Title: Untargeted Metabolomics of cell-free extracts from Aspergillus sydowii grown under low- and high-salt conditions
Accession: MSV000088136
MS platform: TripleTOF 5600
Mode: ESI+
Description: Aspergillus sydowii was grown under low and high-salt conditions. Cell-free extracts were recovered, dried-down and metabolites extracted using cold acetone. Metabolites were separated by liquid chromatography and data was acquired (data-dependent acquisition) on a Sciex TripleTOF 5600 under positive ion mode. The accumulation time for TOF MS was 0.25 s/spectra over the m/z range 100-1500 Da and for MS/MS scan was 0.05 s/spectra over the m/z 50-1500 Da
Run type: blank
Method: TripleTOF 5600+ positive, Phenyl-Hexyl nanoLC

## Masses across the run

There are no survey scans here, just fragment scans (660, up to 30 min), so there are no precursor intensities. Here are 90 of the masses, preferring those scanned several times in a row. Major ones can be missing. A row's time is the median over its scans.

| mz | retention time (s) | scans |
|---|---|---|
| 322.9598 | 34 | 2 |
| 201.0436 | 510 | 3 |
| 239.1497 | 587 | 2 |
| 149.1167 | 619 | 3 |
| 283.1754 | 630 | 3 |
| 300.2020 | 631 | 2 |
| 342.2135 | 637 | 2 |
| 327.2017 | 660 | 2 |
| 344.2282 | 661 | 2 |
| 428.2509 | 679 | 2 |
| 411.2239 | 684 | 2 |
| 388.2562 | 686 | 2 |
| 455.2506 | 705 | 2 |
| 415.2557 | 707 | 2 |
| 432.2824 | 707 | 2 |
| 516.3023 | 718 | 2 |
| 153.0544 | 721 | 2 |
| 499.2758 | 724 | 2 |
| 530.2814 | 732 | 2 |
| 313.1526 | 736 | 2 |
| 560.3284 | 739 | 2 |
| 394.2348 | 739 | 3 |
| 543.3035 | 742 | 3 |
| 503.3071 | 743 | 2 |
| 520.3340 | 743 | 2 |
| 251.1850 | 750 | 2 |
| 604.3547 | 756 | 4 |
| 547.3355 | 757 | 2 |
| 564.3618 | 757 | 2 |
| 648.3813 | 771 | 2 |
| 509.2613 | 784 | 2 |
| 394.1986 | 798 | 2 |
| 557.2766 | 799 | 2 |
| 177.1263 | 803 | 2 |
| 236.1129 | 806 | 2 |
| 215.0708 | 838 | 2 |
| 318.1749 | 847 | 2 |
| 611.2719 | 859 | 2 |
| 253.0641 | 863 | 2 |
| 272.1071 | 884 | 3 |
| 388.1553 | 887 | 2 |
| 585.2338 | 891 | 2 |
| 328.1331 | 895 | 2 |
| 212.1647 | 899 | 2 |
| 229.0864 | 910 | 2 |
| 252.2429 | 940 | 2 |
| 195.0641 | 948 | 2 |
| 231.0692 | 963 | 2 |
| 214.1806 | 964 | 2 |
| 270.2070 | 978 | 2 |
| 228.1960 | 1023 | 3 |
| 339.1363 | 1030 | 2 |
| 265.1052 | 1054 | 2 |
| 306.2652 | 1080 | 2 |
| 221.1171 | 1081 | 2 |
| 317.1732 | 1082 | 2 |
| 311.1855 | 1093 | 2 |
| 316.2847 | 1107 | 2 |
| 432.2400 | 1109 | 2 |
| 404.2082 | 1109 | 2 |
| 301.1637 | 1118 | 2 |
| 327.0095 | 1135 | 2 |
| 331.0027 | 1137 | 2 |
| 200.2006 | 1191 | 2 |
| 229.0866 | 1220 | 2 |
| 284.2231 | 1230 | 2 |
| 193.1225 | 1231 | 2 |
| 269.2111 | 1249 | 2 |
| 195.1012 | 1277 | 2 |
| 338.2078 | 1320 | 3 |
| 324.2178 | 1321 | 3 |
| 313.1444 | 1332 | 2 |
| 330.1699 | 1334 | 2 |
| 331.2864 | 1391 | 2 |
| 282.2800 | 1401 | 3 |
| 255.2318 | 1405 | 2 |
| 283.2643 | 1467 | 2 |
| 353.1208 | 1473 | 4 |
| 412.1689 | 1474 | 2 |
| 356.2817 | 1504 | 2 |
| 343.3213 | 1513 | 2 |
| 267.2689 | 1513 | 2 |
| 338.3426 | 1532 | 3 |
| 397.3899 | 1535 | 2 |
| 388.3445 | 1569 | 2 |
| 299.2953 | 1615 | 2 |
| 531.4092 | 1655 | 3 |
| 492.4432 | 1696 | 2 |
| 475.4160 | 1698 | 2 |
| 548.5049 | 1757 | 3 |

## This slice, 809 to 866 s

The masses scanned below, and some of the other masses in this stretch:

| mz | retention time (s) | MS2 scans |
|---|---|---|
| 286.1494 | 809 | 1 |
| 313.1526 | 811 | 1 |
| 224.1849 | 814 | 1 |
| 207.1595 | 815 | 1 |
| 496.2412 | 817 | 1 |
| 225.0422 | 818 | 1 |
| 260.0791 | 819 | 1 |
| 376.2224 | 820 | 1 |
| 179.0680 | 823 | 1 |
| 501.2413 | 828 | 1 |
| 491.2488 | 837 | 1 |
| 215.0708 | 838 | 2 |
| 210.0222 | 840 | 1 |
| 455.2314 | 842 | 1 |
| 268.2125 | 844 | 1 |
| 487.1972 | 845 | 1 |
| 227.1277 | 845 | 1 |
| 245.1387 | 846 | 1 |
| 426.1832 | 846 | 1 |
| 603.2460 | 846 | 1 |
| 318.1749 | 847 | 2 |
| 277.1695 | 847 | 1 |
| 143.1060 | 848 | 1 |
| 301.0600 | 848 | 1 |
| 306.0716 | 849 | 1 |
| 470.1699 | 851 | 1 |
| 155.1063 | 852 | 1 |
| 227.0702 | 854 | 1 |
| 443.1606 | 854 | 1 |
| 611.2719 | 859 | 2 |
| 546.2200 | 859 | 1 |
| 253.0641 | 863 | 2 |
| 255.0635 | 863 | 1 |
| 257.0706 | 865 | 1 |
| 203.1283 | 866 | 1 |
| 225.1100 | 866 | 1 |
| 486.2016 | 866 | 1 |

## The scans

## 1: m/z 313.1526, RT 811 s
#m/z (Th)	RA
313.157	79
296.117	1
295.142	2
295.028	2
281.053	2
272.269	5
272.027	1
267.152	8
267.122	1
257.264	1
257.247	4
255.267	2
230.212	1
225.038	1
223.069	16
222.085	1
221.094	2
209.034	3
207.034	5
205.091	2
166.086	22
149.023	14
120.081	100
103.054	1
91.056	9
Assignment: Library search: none. Candidate ion formulas, none certain: C11H26N2O6P+, score 0.18. Small ions: 91.056 C7H7+.

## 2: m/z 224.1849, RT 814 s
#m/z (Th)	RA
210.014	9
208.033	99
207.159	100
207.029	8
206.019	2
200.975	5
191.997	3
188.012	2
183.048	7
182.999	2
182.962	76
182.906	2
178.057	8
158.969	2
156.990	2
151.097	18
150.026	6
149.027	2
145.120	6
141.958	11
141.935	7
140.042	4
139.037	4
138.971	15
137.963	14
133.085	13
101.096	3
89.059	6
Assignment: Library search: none. Formula: undetermined. Neutral losses: NH3 to 207.159.

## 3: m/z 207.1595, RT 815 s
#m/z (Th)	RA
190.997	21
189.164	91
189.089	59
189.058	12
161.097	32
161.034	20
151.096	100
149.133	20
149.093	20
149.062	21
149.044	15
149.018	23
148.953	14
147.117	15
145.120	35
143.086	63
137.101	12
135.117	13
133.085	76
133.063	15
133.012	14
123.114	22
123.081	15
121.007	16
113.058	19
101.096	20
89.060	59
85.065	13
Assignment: Ion formula probably C10H23O4+.

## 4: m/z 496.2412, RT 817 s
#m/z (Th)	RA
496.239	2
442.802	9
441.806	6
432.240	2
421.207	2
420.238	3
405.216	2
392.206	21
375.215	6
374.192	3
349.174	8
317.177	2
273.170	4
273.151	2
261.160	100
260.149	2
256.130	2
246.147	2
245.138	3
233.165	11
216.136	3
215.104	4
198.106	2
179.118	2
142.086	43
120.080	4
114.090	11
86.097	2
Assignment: Ion formula probably C22H34N5O8+. The call may need more than this one scan. Estimated probability 0.61.
Peaks:
m/z 496.239 precursor
m/z 375.215 C17H31N2O7+
m/z 349.174 C13H25N4O7+
m/z 261.160 C15H21N2O2+
m/z 233.165 C14H21N2O+

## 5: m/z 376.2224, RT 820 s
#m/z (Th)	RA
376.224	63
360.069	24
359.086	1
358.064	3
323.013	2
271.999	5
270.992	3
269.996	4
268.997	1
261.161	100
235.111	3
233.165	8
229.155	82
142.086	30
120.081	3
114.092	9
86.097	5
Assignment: Ion C20H30N3O4+, likely [M+H]+ of C20H29N3O4; structure open. Estimated probability 0.83.
Candidates for C20H29N3O4 [M+H]+, with the chance of each:
0.20 CC(C)C(C(=O)N1CCCC1C(=O)O)N(C)C(=O)C(N)Cc1ccccc1 (in silico)
0.80 none of these
Peaks:
m/z 376.224 precursor
m/z 261.161 C15H21N2O2+
m/z 233.165 C14H21N2O+
m/z 229.155 C11H21N2O3+
m/z 142.086 C7H12NO2+
m/z 114.092 C6H12NO+
m/z 86.097 C5H12N+

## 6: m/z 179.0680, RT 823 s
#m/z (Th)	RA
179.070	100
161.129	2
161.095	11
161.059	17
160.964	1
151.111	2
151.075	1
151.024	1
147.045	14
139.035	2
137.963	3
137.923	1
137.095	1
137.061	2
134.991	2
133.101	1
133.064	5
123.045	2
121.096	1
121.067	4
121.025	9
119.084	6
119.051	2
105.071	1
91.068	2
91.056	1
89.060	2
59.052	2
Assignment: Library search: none. Formula: undetermined. Neutral losses: H2O to 161.059. Small ions: 89.060 C4H9O2+.

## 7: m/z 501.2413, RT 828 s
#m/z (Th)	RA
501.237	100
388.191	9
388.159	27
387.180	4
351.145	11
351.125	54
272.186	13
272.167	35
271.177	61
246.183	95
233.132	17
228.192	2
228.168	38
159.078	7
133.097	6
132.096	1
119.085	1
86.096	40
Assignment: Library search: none. Formula: undetermined. Small ions: 133.097 C5H13N2O2+, 86.096 C5H12N+. Possible markers: 86.096 (leucine or isoleucine immonium).

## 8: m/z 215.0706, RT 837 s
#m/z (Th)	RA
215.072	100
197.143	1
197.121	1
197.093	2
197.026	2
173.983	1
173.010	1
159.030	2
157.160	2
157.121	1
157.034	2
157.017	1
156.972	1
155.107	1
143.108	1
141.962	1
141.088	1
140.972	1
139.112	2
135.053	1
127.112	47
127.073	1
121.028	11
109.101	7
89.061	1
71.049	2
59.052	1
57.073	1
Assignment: Ion formula probably C13H11O3+.

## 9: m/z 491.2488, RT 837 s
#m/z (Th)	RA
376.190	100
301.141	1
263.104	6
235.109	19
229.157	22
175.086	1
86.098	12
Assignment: Ion C24H35N4O7+, likely [M+H]+ of C24H34N4O7; structure open. Estimated probability 0.84.
Candidates for C24H34N4O7 [M+H]+, with the chance of each:
0.07 CC(C)CC(NC(=O)C(Cc1ccccc1)NC(=O)C(N)CC(=O)O)C(=O)N1CCCC1C(=O)O (in silico)
0.06 CCC(C)C(NC(=O)C(Cc1ccccc1)NC(=O)C(N)CC(=O)O)C(=O)N1CCCC1C(=O)O (in silico)
0.87 none of these
Peaks:
m/z 376.190 C19H26N3O5+
m/z 263.104 C13H15N2O4+
m/z 235.109 C12H15N2O3+
m/z 229.157 C11H21N2O3+
m/z 86.098 C5H12N+

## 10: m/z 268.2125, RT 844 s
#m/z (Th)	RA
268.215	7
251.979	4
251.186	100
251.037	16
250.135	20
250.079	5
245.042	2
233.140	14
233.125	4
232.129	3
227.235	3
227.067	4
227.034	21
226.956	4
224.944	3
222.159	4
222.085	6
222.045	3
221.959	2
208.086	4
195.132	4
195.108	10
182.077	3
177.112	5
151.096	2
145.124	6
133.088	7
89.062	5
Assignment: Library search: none. Formula: undetermined. Neutral losses: NH3 to 251.186.

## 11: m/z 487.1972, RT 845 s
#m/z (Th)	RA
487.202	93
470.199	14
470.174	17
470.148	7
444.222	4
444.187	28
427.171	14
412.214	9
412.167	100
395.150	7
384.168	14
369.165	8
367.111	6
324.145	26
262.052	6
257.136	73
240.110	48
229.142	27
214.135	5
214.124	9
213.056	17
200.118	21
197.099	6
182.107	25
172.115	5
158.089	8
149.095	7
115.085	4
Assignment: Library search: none. Formula: undetermined. Neutral losses: NH3 to 470.174, C2H5NO2 to 412.167.

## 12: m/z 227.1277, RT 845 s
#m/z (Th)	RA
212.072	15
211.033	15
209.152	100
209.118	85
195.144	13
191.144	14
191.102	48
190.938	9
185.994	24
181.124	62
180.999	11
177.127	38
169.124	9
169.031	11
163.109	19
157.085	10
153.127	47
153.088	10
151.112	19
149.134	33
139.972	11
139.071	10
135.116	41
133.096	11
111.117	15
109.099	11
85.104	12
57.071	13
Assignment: The ion is C12H19O4+.

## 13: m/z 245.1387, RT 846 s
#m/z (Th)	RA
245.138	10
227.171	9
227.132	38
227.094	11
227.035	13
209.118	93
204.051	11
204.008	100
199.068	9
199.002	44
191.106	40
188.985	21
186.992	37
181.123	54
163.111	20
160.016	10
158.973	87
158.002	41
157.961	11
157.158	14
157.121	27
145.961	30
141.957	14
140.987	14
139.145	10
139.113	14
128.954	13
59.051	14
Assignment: Ion formula probably C12H21O5+.

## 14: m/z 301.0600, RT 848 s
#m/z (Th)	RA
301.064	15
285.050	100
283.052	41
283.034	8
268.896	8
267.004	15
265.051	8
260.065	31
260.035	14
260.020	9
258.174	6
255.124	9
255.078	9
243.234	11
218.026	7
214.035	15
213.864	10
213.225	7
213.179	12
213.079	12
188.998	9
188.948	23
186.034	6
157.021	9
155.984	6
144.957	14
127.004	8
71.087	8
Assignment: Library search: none. Formula: undetermined. Neutral losses: H2O to 283.052. Small ions: 127.004 C5H3O4+, 71.087 C5H11+.

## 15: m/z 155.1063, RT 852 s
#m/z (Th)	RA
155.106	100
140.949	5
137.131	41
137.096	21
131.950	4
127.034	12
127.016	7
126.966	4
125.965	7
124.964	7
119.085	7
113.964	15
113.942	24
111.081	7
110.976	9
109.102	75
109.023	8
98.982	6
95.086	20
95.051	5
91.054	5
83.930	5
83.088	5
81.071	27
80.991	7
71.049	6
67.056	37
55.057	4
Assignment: Ion C9H15O2+, likely [M+H]+ of C9H14O2; structure open.

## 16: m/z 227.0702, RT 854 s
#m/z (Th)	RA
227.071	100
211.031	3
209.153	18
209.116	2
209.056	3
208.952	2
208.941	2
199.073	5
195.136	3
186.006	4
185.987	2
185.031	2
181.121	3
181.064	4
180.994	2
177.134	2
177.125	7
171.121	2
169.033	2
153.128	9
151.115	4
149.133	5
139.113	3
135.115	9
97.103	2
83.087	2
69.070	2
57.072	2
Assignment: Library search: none. Formula: undetermined. Neutral losses: CH2O2 to 181.064. Small ions: 83.087 C6H11+, 69.070 C5H9+.

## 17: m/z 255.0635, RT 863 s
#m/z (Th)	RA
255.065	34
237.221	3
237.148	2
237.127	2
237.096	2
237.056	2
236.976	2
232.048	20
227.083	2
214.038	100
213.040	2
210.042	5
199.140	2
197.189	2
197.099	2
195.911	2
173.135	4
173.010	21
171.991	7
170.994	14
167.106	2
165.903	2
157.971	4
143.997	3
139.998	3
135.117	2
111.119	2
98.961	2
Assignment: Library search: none. Candidate ion formulas, none certain: C10H11N2O6+, score 0.16.

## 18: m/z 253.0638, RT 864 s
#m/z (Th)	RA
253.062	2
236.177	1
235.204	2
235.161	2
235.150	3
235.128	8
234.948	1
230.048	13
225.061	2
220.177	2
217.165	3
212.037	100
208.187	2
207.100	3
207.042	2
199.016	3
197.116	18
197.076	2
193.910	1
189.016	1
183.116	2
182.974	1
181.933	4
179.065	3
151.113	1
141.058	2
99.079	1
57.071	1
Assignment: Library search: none. Candidate ion formulas, none certain: C11H13N2O3S+, score 0.12.

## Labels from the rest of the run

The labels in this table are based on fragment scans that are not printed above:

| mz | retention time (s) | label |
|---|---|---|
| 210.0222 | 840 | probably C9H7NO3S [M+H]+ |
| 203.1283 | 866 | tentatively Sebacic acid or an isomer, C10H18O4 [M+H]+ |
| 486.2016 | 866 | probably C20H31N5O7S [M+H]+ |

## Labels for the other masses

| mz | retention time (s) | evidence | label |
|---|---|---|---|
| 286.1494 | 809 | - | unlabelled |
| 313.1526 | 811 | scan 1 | unlabelled |
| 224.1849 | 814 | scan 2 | unlabelled |
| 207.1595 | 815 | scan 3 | tentatively C10H23O4+ |
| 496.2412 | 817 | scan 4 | tentatively C22H34N5O8+ |
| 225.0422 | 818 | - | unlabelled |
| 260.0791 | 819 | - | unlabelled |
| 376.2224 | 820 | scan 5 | probably C20H29N3O4 [M+H]+ |
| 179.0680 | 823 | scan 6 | unlabelled |
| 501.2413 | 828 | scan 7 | unlabelled |
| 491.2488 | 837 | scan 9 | probably C24H34N4O7 [M+H]+ |
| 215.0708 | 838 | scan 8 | tentatively C13H11O3+ |
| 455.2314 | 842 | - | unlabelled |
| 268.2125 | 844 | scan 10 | unlabelled |
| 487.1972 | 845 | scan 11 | unlabelled |
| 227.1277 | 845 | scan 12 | probably C12H19O4+ |
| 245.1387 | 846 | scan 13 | tentatively C12H21O5+ |
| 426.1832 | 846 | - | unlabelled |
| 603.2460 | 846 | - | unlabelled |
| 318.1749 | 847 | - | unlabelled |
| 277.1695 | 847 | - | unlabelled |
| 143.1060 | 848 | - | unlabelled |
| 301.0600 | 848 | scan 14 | unlabelled |
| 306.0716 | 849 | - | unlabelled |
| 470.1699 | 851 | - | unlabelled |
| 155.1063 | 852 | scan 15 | probably C9H14O2 [M+H]+ |
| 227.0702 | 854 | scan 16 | unlabelled |
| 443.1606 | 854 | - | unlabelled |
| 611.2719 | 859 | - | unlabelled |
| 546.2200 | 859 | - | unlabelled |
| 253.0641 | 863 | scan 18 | unlabelled |
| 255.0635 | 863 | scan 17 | unlabelled |
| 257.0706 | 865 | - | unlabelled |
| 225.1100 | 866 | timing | probably [M+Na]+ of the molecule that gives 203.1283 (tentatively Sebacic acid or an isomer) |

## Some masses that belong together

- At 866 s, 2 masses probably come from one molecule, tentatively Sebacic acid or an isomer (C10H18O4): 203.1283 [M+H]+ and 225.1100 [M+Na]+.